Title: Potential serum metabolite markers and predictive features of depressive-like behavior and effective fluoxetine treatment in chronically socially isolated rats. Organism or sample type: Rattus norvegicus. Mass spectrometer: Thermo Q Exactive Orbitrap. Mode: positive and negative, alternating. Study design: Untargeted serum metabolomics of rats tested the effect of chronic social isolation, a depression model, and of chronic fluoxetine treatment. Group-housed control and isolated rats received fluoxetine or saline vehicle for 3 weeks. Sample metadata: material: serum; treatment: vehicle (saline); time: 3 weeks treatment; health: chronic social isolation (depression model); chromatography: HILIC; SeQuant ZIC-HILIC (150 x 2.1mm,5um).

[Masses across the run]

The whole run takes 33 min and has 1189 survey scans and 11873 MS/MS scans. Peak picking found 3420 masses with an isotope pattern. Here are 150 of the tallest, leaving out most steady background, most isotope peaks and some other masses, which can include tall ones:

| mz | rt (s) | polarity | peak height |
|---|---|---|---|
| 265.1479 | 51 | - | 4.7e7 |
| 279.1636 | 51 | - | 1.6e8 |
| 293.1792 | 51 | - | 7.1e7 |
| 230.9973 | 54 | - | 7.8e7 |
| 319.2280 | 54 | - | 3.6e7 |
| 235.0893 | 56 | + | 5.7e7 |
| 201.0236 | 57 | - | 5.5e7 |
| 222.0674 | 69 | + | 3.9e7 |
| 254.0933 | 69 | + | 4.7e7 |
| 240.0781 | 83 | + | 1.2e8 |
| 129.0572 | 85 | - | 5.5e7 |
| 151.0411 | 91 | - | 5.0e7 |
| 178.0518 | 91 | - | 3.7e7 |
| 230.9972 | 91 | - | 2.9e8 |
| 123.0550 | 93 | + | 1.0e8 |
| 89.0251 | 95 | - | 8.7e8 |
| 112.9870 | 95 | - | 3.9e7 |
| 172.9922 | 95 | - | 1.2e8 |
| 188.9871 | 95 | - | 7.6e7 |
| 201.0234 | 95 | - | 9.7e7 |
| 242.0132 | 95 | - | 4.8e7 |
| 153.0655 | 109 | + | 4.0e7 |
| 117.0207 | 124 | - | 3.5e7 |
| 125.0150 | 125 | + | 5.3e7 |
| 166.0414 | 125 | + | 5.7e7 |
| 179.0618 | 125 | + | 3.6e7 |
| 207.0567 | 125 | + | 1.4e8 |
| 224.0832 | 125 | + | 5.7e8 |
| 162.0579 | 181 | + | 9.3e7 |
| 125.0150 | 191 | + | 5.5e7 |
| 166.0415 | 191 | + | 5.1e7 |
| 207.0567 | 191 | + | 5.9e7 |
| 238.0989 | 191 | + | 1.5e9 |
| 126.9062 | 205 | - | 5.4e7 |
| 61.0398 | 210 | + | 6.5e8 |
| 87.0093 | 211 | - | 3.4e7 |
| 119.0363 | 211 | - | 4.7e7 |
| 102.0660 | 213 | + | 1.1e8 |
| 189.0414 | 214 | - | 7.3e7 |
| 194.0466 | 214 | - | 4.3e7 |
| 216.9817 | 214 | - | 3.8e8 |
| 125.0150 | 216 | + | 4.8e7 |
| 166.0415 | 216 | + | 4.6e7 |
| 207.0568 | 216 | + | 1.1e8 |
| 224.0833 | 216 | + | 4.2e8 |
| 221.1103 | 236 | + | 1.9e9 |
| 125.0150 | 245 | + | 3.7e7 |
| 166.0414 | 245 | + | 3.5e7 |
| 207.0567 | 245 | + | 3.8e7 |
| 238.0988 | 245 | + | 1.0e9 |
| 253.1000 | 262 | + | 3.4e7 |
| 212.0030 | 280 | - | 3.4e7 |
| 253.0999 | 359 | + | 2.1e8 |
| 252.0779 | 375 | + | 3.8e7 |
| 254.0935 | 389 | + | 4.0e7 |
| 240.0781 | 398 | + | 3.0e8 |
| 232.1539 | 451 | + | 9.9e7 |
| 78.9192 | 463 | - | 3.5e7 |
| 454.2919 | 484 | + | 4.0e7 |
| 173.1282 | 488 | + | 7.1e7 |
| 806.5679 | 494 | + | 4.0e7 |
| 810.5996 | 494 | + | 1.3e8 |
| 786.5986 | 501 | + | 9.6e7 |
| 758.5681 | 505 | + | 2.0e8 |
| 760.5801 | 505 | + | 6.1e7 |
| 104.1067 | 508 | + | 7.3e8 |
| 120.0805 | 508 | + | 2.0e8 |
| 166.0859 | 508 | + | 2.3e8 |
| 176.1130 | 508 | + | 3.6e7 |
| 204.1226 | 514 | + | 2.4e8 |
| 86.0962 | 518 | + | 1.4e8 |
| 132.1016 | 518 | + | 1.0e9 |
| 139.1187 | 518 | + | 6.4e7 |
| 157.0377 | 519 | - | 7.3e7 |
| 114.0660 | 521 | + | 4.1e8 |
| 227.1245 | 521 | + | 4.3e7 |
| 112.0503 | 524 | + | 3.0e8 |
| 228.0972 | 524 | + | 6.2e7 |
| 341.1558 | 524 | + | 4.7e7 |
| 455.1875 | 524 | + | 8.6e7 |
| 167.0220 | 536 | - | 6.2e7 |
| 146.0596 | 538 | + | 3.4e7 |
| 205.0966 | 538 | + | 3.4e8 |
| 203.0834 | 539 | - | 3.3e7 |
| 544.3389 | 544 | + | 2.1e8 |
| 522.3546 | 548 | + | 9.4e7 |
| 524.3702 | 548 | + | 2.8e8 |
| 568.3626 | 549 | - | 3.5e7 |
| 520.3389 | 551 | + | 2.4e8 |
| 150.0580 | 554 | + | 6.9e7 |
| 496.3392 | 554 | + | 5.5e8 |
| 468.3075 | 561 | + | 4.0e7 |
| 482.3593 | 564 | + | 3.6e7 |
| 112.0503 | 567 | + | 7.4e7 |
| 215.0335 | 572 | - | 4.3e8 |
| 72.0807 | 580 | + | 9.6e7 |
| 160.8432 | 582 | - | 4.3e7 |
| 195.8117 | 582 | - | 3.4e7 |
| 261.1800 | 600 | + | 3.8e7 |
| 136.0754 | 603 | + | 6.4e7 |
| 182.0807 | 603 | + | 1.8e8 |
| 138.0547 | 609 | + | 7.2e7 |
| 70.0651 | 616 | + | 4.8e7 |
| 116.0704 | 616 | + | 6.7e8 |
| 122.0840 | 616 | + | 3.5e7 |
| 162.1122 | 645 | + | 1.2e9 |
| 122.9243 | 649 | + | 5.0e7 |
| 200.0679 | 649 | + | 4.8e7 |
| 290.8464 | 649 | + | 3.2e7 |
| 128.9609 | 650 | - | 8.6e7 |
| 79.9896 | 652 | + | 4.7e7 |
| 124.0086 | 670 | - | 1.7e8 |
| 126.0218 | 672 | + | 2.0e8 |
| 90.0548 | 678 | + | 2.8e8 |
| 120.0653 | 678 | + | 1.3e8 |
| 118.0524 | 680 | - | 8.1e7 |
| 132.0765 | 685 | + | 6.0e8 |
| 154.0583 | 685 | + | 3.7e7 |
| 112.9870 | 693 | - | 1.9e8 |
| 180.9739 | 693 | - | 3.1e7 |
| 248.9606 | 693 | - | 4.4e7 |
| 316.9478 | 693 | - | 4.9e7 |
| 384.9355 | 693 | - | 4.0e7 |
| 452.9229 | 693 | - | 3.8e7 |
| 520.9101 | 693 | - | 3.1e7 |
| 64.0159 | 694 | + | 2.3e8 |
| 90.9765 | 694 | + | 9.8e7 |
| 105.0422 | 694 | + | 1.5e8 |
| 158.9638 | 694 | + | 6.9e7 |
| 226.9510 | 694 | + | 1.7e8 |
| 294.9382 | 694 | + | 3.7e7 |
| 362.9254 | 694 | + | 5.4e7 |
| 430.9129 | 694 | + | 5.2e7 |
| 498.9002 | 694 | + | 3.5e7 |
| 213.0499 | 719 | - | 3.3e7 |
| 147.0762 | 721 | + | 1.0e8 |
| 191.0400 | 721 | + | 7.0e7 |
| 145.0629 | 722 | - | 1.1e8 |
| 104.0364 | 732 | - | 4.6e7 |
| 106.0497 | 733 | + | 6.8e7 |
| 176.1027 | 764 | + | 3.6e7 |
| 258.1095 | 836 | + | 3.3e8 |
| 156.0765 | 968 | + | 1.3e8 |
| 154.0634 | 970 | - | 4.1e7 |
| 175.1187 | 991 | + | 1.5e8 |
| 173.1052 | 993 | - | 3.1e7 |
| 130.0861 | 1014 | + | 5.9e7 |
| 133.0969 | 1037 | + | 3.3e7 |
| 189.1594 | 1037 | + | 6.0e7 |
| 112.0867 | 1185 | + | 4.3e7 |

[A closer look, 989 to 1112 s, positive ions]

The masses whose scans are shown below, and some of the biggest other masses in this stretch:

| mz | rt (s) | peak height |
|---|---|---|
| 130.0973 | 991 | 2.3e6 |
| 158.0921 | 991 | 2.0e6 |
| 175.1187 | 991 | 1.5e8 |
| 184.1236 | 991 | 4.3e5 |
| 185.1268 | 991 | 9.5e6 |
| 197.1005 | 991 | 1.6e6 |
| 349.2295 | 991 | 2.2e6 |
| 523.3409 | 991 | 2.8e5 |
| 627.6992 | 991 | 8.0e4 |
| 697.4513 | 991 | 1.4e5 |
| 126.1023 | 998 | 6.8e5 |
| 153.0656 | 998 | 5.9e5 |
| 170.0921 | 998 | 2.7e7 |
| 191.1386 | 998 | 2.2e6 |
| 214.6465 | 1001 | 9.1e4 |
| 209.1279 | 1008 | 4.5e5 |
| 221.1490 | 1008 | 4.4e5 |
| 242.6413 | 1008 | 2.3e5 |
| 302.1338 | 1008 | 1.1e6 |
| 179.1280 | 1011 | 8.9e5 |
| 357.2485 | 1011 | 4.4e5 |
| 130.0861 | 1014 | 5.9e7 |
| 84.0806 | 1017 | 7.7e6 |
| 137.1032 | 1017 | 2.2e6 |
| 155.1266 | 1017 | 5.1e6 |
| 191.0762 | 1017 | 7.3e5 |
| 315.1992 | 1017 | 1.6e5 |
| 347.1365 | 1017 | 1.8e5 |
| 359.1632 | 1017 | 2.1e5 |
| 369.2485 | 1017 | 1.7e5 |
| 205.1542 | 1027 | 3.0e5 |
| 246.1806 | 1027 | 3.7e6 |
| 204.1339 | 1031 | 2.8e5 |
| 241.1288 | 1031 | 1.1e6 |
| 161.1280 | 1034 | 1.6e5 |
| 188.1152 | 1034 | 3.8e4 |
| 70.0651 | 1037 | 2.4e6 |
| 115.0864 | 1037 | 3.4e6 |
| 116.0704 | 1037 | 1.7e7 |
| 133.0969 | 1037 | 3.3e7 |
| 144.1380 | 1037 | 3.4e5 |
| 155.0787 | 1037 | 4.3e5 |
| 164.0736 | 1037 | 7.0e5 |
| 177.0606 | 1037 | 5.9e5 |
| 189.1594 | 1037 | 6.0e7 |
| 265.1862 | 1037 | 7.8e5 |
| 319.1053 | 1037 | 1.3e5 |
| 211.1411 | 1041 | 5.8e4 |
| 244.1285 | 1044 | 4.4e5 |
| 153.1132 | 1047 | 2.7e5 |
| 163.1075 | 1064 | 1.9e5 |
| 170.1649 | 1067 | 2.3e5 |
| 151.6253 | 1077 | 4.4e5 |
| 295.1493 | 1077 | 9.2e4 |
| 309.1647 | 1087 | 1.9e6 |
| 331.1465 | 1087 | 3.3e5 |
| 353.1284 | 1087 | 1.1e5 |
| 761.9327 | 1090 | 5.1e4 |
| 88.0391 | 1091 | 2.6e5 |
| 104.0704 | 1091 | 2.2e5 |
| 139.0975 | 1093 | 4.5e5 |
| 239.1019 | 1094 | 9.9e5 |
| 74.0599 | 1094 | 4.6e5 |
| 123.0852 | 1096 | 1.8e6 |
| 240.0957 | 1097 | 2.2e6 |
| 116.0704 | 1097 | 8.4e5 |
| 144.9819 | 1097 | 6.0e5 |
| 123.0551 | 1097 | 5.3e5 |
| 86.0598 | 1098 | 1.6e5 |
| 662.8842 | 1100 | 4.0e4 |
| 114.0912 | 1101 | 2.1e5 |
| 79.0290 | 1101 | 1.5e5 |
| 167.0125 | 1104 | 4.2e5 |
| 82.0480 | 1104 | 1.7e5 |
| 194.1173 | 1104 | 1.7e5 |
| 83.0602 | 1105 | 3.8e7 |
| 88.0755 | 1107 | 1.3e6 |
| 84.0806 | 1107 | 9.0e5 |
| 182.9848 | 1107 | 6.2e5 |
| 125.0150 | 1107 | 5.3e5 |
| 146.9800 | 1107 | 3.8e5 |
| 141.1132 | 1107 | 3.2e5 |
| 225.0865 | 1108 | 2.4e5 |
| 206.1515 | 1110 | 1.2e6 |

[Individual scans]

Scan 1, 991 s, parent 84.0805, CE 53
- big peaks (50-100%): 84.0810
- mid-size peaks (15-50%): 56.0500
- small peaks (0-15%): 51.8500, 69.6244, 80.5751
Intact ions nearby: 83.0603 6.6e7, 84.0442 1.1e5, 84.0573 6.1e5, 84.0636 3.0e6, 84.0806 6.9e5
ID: Composition C5H10N+; not identified further. This scan alone may not settle the call. Estimated probability 0.98. The spectrum may be mixed.
Assigned peaks:
  56.0500 = C3H6N+
  84.0810 = C5H10N+ (precursor)
Ranked candidates for C5H11NO [M+H-H2O]+:
  Prolinol, OCC1CCCN1, p=0.16
  not listed, p=0.84

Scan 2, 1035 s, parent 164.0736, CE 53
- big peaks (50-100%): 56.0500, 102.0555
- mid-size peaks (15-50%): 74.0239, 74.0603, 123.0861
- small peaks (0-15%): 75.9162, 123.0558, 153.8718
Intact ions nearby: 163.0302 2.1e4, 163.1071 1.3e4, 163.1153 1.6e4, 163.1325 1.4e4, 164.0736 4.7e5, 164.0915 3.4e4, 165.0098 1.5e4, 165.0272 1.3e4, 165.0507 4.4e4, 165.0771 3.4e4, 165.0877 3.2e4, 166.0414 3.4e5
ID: Composition C6H14NO2S+; not identified further. Estimated probability 1.00.
Assigned peaks:
  56.0500 = C3H6N+
  74.0239 = C2H4NO2+
  74.0603 = C3H8NO+
  102.0555 = C4H8NO2+

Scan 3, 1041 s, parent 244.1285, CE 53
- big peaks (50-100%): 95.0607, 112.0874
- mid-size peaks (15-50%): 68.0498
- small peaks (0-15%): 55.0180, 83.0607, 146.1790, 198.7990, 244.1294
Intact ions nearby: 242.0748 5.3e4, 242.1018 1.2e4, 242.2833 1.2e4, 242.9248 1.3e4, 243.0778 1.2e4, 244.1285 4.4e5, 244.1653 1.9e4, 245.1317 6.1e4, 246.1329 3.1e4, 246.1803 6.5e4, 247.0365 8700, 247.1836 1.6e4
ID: Ion C10H18N3O4+, likely [M+H]+ of C10H17N3O4; structure open. Estimated probability 0.99.
Assigned peaks:
  55.0180 = C3H3O+
  68.0498 = C4H6N+
  83.0607 = C4H7N2+
  95.0607 = C5H7N2+
  112.0874 = C5H10N3+
  244.1294 = C10H18N3O4+ (precursor)

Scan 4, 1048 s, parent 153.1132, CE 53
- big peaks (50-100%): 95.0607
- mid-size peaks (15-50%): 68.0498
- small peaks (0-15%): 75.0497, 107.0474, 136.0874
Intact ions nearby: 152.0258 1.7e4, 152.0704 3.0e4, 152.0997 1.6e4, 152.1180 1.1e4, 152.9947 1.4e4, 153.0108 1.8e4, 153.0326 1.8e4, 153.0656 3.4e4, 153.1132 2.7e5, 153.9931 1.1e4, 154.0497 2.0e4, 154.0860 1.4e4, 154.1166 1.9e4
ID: Composition C7H13N4+; not identified further. Estimated probability 1.00.
Assigned peaks:
  68.0498 = C4H6N+
  95.0607 = C5H7N2+
  136.0874 = C7H10N3+

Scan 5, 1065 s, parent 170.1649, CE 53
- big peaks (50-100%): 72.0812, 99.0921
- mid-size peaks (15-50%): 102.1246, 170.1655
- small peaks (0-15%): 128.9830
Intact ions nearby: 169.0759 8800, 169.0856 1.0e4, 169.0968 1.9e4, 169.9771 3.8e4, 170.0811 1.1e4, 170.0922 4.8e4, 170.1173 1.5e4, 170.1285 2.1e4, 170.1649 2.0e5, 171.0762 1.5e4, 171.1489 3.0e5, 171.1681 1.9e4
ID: Composition C9H20N3+; not identified further. Estimated probability 0.99.
Assigned peaks:
  72.0812 = C4H10N+
  99.0921 = C5H11N2+
  170.1655 = C9H20N3+ (precursor)

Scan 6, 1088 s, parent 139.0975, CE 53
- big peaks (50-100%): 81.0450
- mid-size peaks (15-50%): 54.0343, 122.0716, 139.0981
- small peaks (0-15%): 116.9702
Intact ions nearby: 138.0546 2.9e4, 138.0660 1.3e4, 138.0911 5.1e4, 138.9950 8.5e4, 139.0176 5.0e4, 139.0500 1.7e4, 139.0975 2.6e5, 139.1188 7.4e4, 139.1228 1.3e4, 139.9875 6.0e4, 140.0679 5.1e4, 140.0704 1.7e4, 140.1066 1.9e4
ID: Composition C6H11N4+; not identified further. Estimated probability 1.00. Class: Diazines.
Assigned peaks:
  54.0343 = C3H4N+
  81.0450 = C4H5N2+
  122.0716 = C6H8N3+
  139.0981 = C6H11N4+ (precursor)

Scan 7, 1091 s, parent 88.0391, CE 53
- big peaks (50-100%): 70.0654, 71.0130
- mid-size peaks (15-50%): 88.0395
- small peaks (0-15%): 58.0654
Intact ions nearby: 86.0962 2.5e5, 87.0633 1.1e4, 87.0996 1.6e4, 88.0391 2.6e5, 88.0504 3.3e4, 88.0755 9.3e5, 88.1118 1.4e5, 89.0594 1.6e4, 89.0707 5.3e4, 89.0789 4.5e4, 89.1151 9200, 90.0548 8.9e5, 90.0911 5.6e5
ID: Composition C3H6NO2+; not identified further. The spectrum may be mixed.

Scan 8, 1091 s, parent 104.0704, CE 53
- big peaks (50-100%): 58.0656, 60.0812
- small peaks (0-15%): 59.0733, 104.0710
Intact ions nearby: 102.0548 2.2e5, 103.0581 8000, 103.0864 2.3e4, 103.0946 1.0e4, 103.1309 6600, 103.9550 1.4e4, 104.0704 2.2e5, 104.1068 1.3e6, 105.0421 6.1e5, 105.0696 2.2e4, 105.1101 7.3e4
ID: Ion C4H10NO2+, likely [M+H]+ of C4H9NO2; structure open. Estimated probability 0.74. The spectrum may be mixed.
Assigned peaks:
  58.0656 = C3H8N+
  60.0812 = C3H10N+
  104.0710 = C4H10NO2+ (precursor)

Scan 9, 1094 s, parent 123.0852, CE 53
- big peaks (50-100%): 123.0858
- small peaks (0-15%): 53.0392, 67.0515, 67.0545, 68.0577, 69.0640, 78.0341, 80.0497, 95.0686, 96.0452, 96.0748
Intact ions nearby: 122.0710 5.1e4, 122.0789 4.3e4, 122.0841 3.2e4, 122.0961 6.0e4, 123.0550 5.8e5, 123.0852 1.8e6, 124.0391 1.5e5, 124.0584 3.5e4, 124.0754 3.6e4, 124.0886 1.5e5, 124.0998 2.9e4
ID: Neutral losses: HCN to 96.0748.

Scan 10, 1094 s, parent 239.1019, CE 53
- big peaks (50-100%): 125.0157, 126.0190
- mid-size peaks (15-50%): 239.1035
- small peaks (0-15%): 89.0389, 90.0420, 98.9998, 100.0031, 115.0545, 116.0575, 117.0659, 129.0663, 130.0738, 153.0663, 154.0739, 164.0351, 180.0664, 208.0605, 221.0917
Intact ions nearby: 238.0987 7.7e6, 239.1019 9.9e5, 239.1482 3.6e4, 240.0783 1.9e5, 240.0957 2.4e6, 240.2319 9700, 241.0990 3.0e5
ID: Composition C13H17ClNO+; not identified further. What was isolated is the M+1 isotope of that ion.

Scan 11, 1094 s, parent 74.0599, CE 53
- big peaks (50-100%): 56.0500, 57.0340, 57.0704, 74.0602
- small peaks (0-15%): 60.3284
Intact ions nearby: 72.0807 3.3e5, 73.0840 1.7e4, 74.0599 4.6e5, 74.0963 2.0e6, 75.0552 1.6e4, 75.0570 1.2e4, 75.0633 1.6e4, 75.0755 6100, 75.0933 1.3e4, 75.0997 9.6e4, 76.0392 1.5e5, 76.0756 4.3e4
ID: Ion C3H8NO+, likely [M+H]+ of C3H7NO; structure open. Estimated probability 0.89. The spectrum may be mixed.
Assigned peaks:
  56.0500 = C3H6N+
  57.0340 = C3H5O+
  74.0602 = C3H8NO+ (precursor)
Ranked candidates for C3H7NO [M+H]+:
  Aminoacetone, CC(=O)CN, p=0.51
  not listed, p=0.49

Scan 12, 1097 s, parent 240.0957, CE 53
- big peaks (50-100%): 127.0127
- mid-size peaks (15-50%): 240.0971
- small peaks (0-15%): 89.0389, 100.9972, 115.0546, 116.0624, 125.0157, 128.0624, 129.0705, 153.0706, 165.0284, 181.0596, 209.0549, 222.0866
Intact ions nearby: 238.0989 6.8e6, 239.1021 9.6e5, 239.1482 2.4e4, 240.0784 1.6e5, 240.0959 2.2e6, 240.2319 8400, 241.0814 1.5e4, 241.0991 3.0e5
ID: Composition C13H17ClNO+; not identified further. What was isolated is the M+2 isotope of that ion.

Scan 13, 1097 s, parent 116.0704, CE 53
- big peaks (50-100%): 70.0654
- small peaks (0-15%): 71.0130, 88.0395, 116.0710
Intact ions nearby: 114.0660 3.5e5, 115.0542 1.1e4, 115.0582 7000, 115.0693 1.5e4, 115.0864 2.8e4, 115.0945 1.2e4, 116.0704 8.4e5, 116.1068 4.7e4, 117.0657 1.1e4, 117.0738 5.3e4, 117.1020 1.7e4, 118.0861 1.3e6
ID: Tentatively Proline, O=C(O)C1CCCN1 (C5H9NO2, [M+H]+). Estimated probability 0.59. Class: Carboxylic acids and derivatives.
Assigned peaks:
  70.0654 = C4H8N+
  71.0130 = C3H3O2+
  88.0395 = C3H6NO2+
  116.0710 = C5H10NO2+ (precursor)
Ranked candidates for C5H9NO2 [M+H]+:
  Proline, O=C(O)C1CCCN1, p=0.59
  not listed, p=0.41

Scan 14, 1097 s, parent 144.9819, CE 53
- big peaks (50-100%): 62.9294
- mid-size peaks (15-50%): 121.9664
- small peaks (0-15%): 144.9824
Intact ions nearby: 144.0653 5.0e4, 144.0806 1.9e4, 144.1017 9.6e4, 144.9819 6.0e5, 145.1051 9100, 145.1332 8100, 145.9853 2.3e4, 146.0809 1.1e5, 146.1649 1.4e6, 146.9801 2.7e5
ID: Likely inorganic or metal-containing ion. Estimated probability 0.65.

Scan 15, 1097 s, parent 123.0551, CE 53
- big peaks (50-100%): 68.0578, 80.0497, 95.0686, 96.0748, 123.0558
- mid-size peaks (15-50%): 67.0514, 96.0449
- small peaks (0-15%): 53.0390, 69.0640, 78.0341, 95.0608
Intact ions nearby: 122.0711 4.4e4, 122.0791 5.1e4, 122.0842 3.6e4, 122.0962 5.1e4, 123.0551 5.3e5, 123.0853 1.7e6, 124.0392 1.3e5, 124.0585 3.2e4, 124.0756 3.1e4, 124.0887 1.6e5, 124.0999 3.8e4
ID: Composition C6H7N2O+; not identified further. The spectrum may be mixed.

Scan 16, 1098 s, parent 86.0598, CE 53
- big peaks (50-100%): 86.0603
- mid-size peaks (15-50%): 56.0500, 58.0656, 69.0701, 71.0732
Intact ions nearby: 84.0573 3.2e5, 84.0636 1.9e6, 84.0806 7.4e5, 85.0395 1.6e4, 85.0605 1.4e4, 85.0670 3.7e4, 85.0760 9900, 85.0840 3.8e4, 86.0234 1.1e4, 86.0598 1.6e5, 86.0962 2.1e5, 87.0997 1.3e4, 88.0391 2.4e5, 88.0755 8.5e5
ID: Ion C4H8NO+, likely [M+H]+ of C4H7NO; structure open. The spectrum may be mixed.

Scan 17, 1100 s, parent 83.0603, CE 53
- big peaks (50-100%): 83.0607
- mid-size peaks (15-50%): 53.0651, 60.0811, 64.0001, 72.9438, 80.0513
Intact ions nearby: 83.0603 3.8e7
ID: Ion formula probably C4H7N2+. Much of the strong signal is not assigned to this ion.

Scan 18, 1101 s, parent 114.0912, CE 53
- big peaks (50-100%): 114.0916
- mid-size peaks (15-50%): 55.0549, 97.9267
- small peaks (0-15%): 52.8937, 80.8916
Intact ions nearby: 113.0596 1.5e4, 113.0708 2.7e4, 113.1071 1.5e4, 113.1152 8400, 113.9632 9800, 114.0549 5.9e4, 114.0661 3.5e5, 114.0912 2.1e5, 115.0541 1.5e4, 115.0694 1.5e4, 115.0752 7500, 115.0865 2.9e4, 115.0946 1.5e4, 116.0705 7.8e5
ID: Composition C6H12NO+; not identified further. The spectrum may be mixed.

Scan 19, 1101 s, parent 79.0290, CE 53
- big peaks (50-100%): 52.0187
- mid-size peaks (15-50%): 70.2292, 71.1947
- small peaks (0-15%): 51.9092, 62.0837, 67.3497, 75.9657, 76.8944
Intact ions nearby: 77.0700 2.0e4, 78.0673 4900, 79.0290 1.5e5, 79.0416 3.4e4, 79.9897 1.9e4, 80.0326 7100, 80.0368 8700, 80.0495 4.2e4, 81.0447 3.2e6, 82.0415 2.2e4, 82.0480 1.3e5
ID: Ion formula probably C4H3N2+.

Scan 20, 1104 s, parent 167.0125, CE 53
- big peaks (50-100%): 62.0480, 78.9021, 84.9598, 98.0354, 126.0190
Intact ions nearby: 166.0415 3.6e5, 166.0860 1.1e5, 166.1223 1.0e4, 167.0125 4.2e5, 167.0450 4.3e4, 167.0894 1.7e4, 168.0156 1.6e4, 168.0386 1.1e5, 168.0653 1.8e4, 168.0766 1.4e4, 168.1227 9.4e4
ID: Likely inorganic or metal-containing ion. This scan alone may not settle the call. Estimated probability 0.78.

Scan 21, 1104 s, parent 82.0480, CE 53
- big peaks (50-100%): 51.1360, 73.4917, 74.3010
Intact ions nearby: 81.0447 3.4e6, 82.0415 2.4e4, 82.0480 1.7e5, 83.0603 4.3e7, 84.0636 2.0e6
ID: Ion formula probably C4H5N2+. What was isolated is the M+1 isotope of that ion.

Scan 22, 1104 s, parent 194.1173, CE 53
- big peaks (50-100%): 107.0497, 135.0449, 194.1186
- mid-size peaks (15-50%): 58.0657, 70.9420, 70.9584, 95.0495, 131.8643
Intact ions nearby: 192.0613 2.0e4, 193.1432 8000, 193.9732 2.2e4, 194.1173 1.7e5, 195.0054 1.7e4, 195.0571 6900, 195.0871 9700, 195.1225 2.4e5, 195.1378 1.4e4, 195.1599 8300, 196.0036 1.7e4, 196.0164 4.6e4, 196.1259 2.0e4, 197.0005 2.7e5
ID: Neutral losses: C3H9N to 135.0449.

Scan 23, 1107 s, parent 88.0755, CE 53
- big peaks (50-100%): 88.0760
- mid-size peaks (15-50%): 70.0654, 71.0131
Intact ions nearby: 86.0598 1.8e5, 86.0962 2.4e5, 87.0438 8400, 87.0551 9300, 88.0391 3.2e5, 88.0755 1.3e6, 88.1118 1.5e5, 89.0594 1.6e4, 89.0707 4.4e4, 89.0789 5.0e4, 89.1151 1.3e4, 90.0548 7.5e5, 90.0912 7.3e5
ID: Ion C4H10NO+, likely [M+H]+ of C4H9NO; structure open. Estimated probability 0.83.
Assigned peaks:
  70.0654 = C4H8N+
  88.0760 = C4H10NO+ (precursor)
Ranked candidates for C4H9NO [M+H]+:
  2-(1-Aziridinyl)ethanol, OCCN1CC1, p=0.26
  3-aminobut-3-en-2-ol, C=C(N)C(C)O, p=0.04
  2-aminobut-3-en-2-ol, C=CC(C)(N)O, p=0.04
  not listed, p=0.66

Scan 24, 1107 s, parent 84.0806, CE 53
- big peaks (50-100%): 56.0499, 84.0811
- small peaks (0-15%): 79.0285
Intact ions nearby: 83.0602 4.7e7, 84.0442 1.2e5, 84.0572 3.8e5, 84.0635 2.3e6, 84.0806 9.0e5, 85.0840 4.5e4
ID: Composition C5H10N+; not identified further. This scan alone may not settle the call. Estimated probability 0.98. The spectrum may be mixed.
Assigned peaks:
  56.0499 = C3H6N+
  84.0811 = C5H10N+ (precursor)
Ranked candidates for C5H9N [M+H]+:
  Pentanenitrile, CCCCC#N, p=0.13
  2-Methylbutyronitrile, CCC(C)C#N, p=0.06
  not listed, p=0.81

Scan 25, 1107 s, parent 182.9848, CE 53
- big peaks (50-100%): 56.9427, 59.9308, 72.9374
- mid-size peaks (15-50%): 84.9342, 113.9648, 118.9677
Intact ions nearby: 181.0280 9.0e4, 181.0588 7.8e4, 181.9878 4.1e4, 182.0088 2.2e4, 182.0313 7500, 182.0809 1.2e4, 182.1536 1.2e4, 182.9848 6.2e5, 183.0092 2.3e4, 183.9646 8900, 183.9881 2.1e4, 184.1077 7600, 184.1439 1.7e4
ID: Likely inorganic or metal-containing ion. Estimated probability 0.80.

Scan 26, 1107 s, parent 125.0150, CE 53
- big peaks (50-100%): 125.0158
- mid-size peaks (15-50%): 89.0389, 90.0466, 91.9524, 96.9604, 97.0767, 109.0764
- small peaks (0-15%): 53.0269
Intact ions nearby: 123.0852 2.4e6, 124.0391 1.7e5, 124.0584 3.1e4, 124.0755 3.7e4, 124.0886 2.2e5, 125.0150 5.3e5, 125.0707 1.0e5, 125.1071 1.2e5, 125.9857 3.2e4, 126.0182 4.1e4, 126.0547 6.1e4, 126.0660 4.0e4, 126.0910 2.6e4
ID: Ion formula probably C7H6Cl+. This scan alone may not settle the call.

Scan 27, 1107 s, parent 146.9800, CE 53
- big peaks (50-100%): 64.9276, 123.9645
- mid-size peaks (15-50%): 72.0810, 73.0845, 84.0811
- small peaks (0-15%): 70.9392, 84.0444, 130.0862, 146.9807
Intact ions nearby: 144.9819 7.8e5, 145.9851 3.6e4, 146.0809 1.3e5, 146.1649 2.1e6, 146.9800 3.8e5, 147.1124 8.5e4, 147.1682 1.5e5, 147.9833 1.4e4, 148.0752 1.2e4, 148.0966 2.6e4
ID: Likely inorganic or metal-containing ion. Estimated probability 0.80.

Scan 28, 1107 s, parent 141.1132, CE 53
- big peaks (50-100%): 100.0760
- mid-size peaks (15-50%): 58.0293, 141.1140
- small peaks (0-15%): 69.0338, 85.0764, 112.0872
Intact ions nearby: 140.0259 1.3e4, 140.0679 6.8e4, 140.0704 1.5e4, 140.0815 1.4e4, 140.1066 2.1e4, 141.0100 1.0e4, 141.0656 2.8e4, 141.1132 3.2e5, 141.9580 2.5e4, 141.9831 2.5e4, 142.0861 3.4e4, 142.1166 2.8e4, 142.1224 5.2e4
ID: Composition C6H13N4+; not identified further. Much of the strong signal is not assigned to this ion.

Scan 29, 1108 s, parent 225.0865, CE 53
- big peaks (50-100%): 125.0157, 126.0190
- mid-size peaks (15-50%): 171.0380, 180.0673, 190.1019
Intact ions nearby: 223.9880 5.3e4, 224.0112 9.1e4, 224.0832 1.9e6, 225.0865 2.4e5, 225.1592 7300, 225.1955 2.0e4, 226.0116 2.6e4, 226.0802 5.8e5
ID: Ion formula probably C10H13N2O4+. This scan alone may not settle the call.

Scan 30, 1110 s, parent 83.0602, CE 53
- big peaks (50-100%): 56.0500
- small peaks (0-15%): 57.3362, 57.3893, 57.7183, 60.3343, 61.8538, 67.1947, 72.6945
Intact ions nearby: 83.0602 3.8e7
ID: Ion C4H7N2+, likely [M+H]+ of C4H6N2; structure open. This scan alone may not settle the call. Estimated probability 0.71.
Assigned peaks:
  56.0500 = C3H6N+
Ranked candidates for C4H6N2 [M+H]+:
  Fomepizole, Cc1cn[nH]c1, p=0.29
  1-Methylimidazole, Cn1ccnc1, p=0.08
  2-Methylimidazole, Cc1ncc[nH]1, p=0.06
  not listed, p=0.57

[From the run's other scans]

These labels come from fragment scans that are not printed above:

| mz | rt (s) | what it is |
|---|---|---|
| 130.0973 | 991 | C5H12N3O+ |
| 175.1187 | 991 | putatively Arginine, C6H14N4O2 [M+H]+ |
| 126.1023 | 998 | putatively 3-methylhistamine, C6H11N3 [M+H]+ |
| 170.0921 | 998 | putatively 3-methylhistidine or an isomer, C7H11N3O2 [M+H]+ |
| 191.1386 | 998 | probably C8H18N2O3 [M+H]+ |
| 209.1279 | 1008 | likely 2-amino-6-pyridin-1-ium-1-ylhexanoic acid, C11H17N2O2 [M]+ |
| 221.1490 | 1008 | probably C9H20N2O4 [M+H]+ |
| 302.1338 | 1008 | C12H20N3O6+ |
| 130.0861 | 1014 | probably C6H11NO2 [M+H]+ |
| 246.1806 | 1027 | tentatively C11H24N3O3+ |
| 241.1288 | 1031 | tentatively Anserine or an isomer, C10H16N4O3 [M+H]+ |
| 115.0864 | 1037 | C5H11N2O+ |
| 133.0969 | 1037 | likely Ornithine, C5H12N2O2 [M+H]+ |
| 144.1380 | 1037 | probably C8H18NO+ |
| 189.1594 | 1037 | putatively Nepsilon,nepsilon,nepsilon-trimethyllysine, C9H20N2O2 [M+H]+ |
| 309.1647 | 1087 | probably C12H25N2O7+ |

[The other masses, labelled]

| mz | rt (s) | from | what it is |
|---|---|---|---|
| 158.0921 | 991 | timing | probably [M+H-NH3]+ of the molecule that gives 175.1187 (putatively Arginine) |
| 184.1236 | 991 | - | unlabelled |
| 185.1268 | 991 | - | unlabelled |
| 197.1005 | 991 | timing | probably [M+Na]+ of the molecule that gives 175.1187 (putatively Arginine) |
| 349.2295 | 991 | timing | probably [2M+H]+ of the molecule that gives 175.1187 (putatively Arginine) |
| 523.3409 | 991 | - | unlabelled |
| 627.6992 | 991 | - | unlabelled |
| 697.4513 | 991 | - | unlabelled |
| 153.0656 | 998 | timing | probably [M+H-NH3]+ of the molecule that gives 170.0921 (putatively 3-methylhistidine or an isomer) |
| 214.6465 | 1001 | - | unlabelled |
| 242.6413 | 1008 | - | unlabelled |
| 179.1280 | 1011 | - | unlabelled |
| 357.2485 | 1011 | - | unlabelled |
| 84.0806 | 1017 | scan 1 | probably C5H10N+ (the spectrum may be mixed) |
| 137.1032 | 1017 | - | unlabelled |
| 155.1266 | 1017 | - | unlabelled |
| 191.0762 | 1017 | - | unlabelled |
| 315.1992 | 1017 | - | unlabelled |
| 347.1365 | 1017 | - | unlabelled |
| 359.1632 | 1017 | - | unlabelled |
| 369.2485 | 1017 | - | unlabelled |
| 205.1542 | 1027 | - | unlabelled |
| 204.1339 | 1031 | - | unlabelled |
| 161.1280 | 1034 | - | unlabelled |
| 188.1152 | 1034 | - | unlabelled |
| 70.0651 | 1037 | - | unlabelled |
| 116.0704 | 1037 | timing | probably [M+H-NH3]+ of the molecule that gives 133.0969 (likely Ornithine) |
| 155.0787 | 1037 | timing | probably [M+Na]+ of the molecule that gives 133.0969 (likely Ornithine) |
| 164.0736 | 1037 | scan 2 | C6H14NO2S+ |
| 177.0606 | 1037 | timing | probably [M+2Na-H]+ of the molecule that gives 133.0969 (likely Ornithine) |
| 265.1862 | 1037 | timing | probably [2M+H]+ of the molecule that gives 133.0969 (likely Ornithine) |
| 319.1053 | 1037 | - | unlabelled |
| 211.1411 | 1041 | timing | probably [M+Na]+ of the molecule that gives 189.1594 (putatively Nepsilon,nepsilon,nepsilon-trimethyllysine) |
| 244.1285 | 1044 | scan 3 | probably C10H17N3O4 [M+H]+ |
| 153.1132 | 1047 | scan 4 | C7H13N4+ |
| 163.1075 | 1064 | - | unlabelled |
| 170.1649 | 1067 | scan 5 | C9H20N3+ |
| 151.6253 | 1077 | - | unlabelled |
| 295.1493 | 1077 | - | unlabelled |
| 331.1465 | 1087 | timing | probably [M+Na]+ of the molecule that gives 309.1647 (C12H24N2O7) |
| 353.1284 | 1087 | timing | probably [M+2Na-H]+ of the molecule that gives 309.1647 (C12H24N2O7) |
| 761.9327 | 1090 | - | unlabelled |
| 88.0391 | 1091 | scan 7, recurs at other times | probably C3H6NO2+ (the spectrum may be mixed) (perhaps background, or a peak's tail) |
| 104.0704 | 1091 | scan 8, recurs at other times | probably C4H9NO2 [M+H]+ (the spectrum may be mixed) (perhaps background, or a peak's tail) |
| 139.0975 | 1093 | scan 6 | C6H11N4+ |
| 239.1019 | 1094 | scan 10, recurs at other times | perhaps an isotope peak of C13H17ClNO+ (perhaps background, or a peak's tail) |
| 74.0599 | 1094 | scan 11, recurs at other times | probably C3H7NO [M+H]+ (the spectrum may be mixed) (perhaps background, or a peak's tail) |
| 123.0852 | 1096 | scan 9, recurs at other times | unlabelled (perhaps background, or a peak's tail) |
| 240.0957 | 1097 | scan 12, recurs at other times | perhaps an isotope peak of C13H17ClNO+ (perhaps background, or a peak's tail) |
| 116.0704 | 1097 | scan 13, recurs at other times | tentatively Proline, C5H9NO2 [M+H]+ (perhaps background, or a peak's tail) |
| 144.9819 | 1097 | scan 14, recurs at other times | probably an inorganic or metal-containing ion (perhaps background, or a peak's tail) |
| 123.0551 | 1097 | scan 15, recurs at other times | probably C6H7N2O+ (the spectrum may be mixed) (perhaps background, or a peak's tail) |
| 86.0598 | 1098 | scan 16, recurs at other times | probably C4H7NO [M+H]+ (the spectrum may be mixed) (perhaps background, or a peak's tail) |
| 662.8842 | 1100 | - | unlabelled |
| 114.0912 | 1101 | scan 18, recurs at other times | probably C6H12NO+ (the spectrum may be mixed) (perhaps background, or a peak's tail) |
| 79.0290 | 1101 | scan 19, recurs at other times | tentatively C4H3N2+ (perhaps background, or a peak's tail) |
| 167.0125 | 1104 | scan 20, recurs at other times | probably an inorganic or metal-containing ion (perhaps background, or a peak's tail) |
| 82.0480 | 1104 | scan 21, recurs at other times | perhaps an isotope peak of C4H5N2+ (perhaps background, or a peak's tail) |
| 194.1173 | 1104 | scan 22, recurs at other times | unlabelled (perhaps background, or a peak's tail) |
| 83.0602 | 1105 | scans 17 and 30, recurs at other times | probably C4H6N2 [M+H]+ (perhaps background, or a peak's tail) |
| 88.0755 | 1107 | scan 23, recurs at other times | probably C4H9NO [M+H]+ (perhaps background, or a peak's tail) |
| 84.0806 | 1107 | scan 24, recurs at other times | probably C5H10N+ (the spectrum may be mixed) (perhaps background, or a peak's tail) |
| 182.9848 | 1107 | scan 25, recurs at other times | probably an inorganic or metal-containing ion (perhaps background, or a peak's tail) |
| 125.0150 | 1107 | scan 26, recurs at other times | tentatively C7H6Cl+ (perhaps background, or a peak's tail) |
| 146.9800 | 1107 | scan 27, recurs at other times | probably an inorganic or metal-containing ion (perhaps background, or a peak's tail) |
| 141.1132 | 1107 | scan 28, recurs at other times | probably C6H13N4+ (the spectrum may be mixed) (perhaps background, or a peak's tail) |
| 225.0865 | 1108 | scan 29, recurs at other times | tentatively C10H13N2O4+ (perhaps background, or a peak's tail) |
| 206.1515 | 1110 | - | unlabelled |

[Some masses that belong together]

- At 991 s, 4 masses probably come from one molecule, putatively Arginine (C6H14N4O2): 175.1187 [M+H]+, 197.1005 [M+Na]+, 349.2295 [2M+H]+ and 158.0921 [M+H-NH3]+.
- At 998 s, 2 masses probably come from one molecule, putatively 3-methylhistidine or an isomer (C7H11N3O2): 170.0921 [M+H]+ and 153.0656 [M+H-NH3]+.
- At 1037 s, 2 masses probably come from one molecule, putatively Nepsilon,nepsilon,nepsilon-trimethyllysine (C9H20N2O2): 189.1594 [M+H]+ and 211.1411 [M+Na]+.
- At 1037 s, 5 masses probably come from one molecule, likely Ornithine (C5H12N2O2): 133.0969 [M+H]+, 155.0787 [M+Na]+, 177.0606 [M+2Na-H]+, 265.1862 [2M+H]+ and 116.0704 [M+H-NH3]+.
- At 1087 s, 3 masses probably come from one molecule, C12H24N2O7: 309.1647 [M+H]+, 331.1465 [M+Na]+ and 353.1284 [M+2Na-H]+.